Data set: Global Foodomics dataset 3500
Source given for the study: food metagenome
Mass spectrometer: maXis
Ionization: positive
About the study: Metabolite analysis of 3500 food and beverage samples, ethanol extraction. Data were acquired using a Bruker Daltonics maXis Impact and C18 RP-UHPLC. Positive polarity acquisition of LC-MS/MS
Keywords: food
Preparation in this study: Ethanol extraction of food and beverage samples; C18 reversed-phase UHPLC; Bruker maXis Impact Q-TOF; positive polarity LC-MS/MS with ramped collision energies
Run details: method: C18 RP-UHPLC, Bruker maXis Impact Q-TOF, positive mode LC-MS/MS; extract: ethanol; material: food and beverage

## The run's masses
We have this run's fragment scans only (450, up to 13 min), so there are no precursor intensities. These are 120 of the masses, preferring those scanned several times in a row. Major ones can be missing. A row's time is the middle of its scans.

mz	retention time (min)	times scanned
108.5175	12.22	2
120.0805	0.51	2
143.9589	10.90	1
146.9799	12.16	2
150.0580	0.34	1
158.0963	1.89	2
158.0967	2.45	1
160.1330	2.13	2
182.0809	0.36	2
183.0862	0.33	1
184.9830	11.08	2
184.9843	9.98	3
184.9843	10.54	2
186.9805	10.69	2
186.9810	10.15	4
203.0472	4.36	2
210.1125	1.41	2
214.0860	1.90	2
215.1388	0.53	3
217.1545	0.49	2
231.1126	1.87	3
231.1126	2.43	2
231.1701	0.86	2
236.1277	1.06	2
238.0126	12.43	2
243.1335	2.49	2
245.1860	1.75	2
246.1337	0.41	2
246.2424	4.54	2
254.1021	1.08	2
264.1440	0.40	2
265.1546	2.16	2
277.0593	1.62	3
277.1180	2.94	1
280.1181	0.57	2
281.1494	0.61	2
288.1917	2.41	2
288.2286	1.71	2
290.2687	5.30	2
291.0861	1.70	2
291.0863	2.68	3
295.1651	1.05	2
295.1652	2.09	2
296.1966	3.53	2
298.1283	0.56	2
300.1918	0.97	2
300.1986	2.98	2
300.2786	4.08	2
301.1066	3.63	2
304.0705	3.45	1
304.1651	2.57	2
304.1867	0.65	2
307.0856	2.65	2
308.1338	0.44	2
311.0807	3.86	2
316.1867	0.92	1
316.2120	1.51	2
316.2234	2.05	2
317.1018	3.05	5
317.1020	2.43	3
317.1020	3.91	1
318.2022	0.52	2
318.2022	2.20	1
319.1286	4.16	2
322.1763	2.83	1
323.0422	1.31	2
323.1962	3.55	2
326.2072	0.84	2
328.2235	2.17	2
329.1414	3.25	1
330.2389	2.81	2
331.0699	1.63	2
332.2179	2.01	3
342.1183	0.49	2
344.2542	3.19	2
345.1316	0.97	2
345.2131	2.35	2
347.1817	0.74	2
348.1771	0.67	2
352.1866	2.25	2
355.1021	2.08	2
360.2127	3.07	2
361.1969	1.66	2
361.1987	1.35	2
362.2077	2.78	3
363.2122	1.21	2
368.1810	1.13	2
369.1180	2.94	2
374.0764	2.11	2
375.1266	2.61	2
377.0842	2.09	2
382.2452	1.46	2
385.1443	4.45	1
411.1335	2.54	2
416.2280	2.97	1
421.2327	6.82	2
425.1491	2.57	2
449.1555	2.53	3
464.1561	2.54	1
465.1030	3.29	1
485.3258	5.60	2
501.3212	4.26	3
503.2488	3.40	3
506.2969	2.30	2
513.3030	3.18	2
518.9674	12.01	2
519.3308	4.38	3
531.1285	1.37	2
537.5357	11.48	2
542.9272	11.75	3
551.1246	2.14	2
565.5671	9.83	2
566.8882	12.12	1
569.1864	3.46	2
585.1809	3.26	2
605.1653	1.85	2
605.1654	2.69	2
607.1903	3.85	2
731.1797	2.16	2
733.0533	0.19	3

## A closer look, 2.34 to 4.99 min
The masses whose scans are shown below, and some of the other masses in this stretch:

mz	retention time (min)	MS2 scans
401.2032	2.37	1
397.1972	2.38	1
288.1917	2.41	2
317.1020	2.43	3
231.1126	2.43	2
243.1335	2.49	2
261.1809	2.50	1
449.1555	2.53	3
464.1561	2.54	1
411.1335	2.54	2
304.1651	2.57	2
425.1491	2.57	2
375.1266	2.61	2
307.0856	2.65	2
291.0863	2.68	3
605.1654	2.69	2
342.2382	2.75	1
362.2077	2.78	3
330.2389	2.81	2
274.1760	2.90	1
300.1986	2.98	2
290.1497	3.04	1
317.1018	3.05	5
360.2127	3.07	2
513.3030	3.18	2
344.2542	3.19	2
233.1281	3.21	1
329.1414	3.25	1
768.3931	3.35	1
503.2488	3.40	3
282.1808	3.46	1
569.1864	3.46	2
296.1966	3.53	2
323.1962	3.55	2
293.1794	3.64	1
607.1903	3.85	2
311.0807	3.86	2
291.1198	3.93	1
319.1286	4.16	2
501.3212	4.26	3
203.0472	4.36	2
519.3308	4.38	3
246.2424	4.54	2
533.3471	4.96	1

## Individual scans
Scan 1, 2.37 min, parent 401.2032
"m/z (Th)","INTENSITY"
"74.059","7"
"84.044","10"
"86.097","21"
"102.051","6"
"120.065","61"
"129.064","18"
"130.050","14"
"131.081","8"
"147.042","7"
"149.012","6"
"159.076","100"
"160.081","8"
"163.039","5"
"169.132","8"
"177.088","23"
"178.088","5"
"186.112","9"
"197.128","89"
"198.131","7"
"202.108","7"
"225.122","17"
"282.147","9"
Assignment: Ion C17H29N4O7+, likely [M+H]+ of C17H28N4O7; structure open. Confidence 0.85. Likely class: Polypeptides.
Structure candidates for C17H28N4O7 [M+H]+, most likely first: CCC(C)C(NC(=O)C1CCC(=O)N1)C(=O)NCC(=O)NC(C(=O)O)C(C)O (in silico) (0.08); CC(C)CC(NC(=O)C1CCC(=O)N1)C(=O)NCC(=O)NC(C(=O)O)C(C)O (in silico) (0.04); not listed (0.88)
Fragment ions: 197.128 C10H17N2O2+; 186.112 C9H16NO3+; 163.039 C9H7O3+; 159.076 C6H11N2O3+; 131.081 C5H11N2O2+; 130.050 C5H8NO3+; 120.065 C4H10NO3+; 86.097 C5H12N+; 84.044 C4H6NO+

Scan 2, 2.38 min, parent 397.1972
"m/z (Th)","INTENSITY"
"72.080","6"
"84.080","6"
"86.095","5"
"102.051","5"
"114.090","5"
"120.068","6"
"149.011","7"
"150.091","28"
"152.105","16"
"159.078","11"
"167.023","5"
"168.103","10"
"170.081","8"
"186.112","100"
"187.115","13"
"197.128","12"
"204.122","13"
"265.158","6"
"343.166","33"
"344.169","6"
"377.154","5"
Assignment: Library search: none. No confident formula. Losses from the precursor: 3 H2O to 343.166. Fragments with one fitting formula: 170.081 C8H12NO3+, 150.091 C9H12NO+, 72.080 C4H10N+.

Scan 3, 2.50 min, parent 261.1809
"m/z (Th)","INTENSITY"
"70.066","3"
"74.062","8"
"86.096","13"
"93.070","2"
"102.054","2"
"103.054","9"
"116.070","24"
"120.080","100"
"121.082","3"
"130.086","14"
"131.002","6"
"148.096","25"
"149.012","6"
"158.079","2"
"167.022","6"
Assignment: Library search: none. Tentative formulas, best first: C12H25N2O4+ 0.73. If C12H25N2O4+: assigned ions: 148.096 C6H14NO3+, 130.086 C6H12NO2+, 120.080 C8H10N+, 116.070 C5H10NO2+, 103.054 C8H7+, 86.096 C5H12N+.

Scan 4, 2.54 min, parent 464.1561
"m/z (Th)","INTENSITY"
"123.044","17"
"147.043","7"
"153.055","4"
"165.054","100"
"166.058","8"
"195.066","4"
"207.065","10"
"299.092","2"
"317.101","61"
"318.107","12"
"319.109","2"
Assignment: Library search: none. No confident formula. Fragments with one fitting formula: 123.044 C7H7O2+.

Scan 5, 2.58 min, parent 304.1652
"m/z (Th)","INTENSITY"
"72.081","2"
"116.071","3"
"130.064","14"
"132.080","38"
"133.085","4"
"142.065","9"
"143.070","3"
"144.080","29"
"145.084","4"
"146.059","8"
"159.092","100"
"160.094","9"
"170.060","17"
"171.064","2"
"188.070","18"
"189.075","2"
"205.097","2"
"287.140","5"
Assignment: [M+H]+ of C16H21N3O3; probably tryptophylvaline, CC(C)C(NC(=O)C(N)Cc1c[nH]c2ccccc12)C(=O)O or a near isomer. Confidence 0.72. Likely class: Carboxylic acids and derivatives.
Fragment ions: 188.070 C11H10NO2+; 170.060 C11H8NO+; 159.092 C10H11N2+; 146.059 C9H8NO+; 144.080 C10H10N+; 142.065 C10H8N+; 132.080 C9H10N+; 130.064 C9H8N+

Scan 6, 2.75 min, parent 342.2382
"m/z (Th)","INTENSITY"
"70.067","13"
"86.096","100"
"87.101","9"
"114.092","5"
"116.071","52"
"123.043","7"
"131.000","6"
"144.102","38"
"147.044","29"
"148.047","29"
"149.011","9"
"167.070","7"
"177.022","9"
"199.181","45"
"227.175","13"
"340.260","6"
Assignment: [M+H]+ of C17H31N3O4; a weak lead is Ile-Ile-Pro, CCC(C)C(N)C(=O)NC(C(=O)N1CCCC1C(=O)O)C(C)CC or something close to it. Confidence 0.52. Likely class: Carboxylic acids and derivatives.
Structure candidates for C17H31N3O4 [M+H]+, most likely first: Ile-Ile-Pro, CCC(C)C(N)C(=O)NC(C(=O)N1CCCC1C(=O)O)C(C)CC (0.24); Ile-Leu-Pro, CCC(C)C(N)C(=O)NC(CC(C)C)C(=O)N1CCCC1C(=O)O (0.08); Leu-Ile-Pro, CCC(C)C(NC(=O)C(N)CC(C)C)C(=O)N1CCCC1C(=O)O (0.05); Leu-Leu-Pro, CC(C)CC(N)C(=O)NC(CC(C)C)C(=O)N1CCCC1C(=O)O (0.05); not listed (0.58)
Fragment ions: 227.175 C12H23N2O2+; 199.181 C11H23N2O+; 167.070 C9H11O3+; 147.044 C9H7O2+; 144.102 C7H14NO2+; 123.043 C7H7O2+; 116.071 C5H10NO2+; 86.096 C5H12N+

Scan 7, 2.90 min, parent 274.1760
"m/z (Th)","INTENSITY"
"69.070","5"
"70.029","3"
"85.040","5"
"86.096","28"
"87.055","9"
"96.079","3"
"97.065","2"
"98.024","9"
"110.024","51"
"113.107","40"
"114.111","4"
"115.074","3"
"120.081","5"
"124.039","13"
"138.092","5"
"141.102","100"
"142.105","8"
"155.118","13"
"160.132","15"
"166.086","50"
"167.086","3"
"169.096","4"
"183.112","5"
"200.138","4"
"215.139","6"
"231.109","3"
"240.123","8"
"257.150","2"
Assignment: Best formula C12H23N3O4 as [M+H]+; not identified further.
Fragment ions: 215.139 C10H19N2O3+; 183.112 C9H15N2O2+; 166.086 C9H12NO2+; 160.132 C8H18NO2+; 155.118 C8H15N2O+; 141.102 C7H13N2O+; 138.092 C8H12NO+; 124.039 C6H6NO2+; 120.081 C8H10N+; 113.107 C6H13N2+; 110.024 C5H4NO2+; 98.024 C4H4NO2+; 87.055 C3H7N2O+; 86.096 C5H12N+; 85.040 C3H5N2O+; 69.070 C5H9+

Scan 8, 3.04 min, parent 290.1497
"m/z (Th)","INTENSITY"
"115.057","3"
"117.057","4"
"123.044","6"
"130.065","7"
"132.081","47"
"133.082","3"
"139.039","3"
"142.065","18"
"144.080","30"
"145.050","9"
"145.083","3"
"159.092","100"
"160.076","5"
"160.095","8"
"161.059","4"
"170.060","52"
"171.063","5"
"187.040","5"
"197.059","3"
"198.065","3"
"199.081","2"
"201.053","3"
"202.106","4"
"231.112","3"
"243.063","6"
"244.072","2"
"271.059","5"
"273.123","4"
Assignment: [M+H]+ of C15H19N3O3; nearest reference CC(C)(NC(=O)C(N)Cc1c[nH]c2ccccc12)C(=O)O, or a close isomer.
Fragment ions: 273.123 C15H17N2O3+; 170.060 C11H8NO+; 160.076 C10H10NO+; 159.092 C10H11N2+; 144.080 C10H10N+; 142.065 C10H8N+; 132.081 C9H10N+; 130.065 C9H8N+

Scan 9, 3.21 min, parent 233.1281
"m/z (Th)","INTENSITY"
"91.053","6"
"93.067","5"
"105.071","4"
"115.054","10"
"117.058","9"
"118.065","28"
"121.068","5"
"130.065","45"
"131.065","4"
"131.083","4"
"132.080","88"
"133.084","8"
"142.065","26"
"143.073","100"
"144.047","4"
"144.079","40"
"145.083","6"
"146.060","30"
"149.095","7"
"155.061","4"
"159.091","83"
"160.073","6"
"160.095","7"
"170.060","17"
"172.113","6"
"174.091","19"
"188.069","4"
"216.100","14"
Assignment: [M+H]+, C13H16N2O2, CCOC(=O)C(N)Cc1c[nH]c2ccccc12, Tryptophan ethyl ester [level 2] Isomers are not excluded. (Organic acids and derivatives > Carboxylic acids and derivatives).
Fragment ions: 188.069 C11H10NO2+; 174.091 C11H12NO+; 170.060 C11H8NO+; 159.091 C10H11N2+ tryptophan immonium; 146.060 C9H8NO+; 143.073 C10H9N+•; 142.065 C10H8N+; 132.080 C9H10N+ from *Cc1c[nH]c2ccccc12; 130.065 C9H8N+ indolylmethyl (quinolinium); 118.065 C8H8N+ from *c1c[nH]c2ccccc12; 115.054 C9H7+; 91.053 C7H7+

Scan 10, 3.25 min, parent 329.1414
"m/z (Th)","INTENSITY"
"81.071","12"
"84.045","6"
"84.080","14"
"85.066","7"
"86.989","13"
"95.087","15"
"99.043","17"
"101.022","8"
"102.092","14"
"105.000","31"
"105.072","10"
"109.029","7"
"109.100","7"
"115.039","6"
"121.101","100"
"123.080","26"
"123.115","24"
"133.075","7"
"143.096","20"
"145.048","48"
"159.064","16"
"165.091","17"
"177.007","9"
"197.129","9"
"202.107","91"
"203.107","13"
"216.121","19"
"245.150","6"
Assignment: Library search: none. No confident formula. Fragments with one fitting formula: 133.075 C8H9N2+, 121.101 C9H13+, 84.080 C5H10N+.

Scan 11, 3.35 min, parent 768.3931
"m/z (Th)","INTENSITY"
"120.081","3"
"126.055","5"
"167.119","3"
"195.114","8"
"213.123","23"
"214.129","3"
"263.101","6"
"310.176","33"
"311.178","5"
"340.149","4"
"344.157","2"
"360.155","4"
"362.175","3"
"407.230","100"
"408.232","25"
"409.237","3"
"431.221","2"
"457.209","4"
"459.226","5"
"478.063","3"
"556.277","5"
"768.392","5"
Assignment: Ion C38H54N7O10+, likely [M+H]+ of C38H53N7O10; structure open. Confidence 0.74.
Fragment ions: 768.392 precursor; 263.101 C13H15N2O4+; 213.123 C10H17N2O3+; 126.055 C6H8NO2+

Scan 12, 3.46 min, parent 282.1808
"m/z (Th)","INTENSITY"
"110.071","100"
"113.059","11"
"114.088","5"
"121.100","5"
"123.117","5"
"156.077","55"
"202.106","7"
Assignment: [M+H]+ of C14H23N3O3; best candidate, uncertain: His-C8:0, CCCCCCCC(=O)NC(Cc1ncc[nH]1)C(=O)O. Confidence 0.57. Likely class: Carboxylic acids and derivatives.
Structure candidates for C14H23N3O3 [M+H]+, most likely first: His-C8:0, CCCCCCCC(=O)NC(Cc1ncc[nH]1)C(=O)O (0.57); 3-(1H-imidazol-5-yl)-2-(octanoylamino)propanoic acid, CCCCCCCC(=O)NC(Cc1cnc[nH]1)C(=O)O (0.07); not listed (0.36)
Fragment ions: 156.077 C6H10N3O2+; 123.117 C9H15+; 121.100 C9H13+; 113.059 C6H9O2+; 110.071 C5H8N3+

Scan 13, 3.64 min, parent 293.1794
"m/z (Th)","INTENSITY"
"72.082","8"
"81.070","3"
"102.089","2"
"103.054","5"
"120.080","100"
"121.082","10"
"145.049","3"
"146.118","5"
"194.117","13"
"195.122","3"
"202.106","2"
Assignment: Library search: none. No confident formula. Fragments with one fitting formula: 120.080 C8H10N+.

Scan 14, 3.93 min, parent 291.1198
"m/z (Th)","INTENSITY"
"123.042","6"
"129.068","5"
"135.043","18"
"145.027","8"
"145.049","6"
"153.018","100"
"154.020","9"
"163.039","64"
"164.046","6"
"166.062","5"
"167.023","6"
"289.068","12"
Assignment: Ion C14H20NaO5+, likely [M+Na]+ of C14H20O5; structure open. Another ion of the same compound would help confirm this. Confidence 0.85.
Fragment ions: 163.039 C9H7O3+; 153.018 C7H5O4+; 145.049 C6H9O4+; 123.042 C5H8NaO2+

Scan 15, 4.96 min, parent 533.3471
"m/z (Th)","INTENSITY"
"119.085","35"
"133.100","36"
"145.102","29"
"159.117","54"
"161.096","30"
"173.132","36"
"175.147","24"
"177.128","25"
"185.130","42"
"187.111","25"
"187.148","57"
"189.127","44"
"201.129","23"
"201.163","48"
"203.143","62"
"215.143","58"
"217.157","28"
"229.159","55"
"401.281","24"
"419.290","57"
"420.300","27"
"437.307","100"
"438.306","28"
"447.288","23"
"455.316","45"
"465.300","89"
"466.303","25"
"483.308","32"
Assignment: Ion C31H49O7+, likely [M+H]+ of C31H48O7; structure open. Confidence 0.90.
Fragment ions: 465.300 C30H41O4+; 447.288 C30H39O3+; 229.159 C16H21O+; 215.143 C15H19O+; 203.143 C14H19O+; 201.163 C15H21+; 189.127 C13H17O+; 187.148 C14H19+; 187.111 C13H15O+; 177.128 C12H17O+; 175.147 C13H19+; 173.132 C13H17+; 161.096 C11H13O+; 159.117 C12H15+; 145.102 C11H13+; 133.100 C10H13+; 119.085 C9H11+

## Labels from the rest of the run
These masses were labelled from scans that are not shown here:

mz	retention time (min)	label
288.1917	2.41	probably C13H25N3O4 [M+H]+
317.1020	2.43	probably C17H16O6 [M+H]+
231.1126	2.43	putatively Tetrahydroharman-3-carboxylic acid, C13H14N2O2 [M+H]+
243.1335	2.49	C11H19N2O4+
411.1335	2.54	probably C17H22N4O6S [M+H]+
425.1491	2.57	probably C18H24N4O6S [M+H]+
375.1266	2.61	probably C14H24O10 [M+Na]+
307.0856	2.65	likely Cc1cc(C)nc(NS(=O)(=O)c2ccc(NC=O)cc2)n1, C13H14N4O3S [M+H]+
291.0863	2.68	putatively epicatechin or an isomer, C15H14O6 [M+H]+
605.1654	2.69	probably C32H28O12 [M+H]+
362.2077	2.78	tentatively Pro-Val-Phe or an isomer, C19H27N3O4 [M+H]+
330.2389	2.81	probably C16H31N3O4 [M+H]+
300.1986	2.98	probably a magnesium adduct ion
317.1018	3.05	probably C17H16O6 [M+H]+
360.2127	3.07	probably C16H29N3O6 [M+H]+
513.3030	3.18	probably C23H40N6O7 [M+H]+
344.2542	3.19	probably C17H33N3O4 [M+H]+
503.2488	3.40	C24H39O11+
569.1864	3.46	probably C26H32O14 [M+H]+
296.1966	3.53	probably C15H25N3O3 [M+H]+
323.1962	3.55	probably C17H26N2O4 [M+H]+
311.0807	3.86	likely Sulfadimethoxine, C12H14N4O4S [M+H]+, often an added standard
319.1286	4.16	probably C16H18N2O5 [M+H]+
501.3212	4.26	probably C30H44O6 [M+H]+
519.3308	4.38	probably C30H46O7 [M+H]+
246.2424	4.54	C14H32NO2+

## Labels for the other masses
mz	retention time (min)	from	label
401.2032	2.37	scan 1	probably C17H28N4O7 [M+H]+
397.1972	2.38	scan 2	unknown
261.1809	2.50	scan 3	unknown
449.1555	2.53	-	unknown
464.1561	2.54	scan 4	unknown
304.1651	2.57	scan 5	likely tryptophylvaline or an isomer, C16H21N3O3 [M+H]+
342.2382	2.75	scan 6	tentatively Ile-Ile-Pro or an isomer, C17H31N3O4 [M+H]+
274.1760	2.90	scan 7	probably C12H23N3O4 [M+H]+
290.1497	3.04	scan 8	tentatively CC(C)(NC(=O)C(N)Cc1c[nH]c2ccccc12)C(=O)O or an isomer, C15H19N3O3 [M+H]+
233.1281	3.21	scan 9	putatively Tryptophan ethyl ester, C13H16N2O2 [M+H]+
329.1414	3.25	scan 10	unknown
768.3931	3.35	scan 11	probably C38H53N7O10 [M+H]+
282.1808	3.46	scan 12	tentatively His-C8:0, C14H23N3O3 [M+H]+
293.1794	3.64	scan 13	unknown
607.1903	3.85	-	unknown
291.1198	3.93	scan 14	probably C14H20O5 [M+Na]+
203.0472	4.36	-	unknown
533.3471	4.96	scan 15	probably C31H48O7 [M+H]+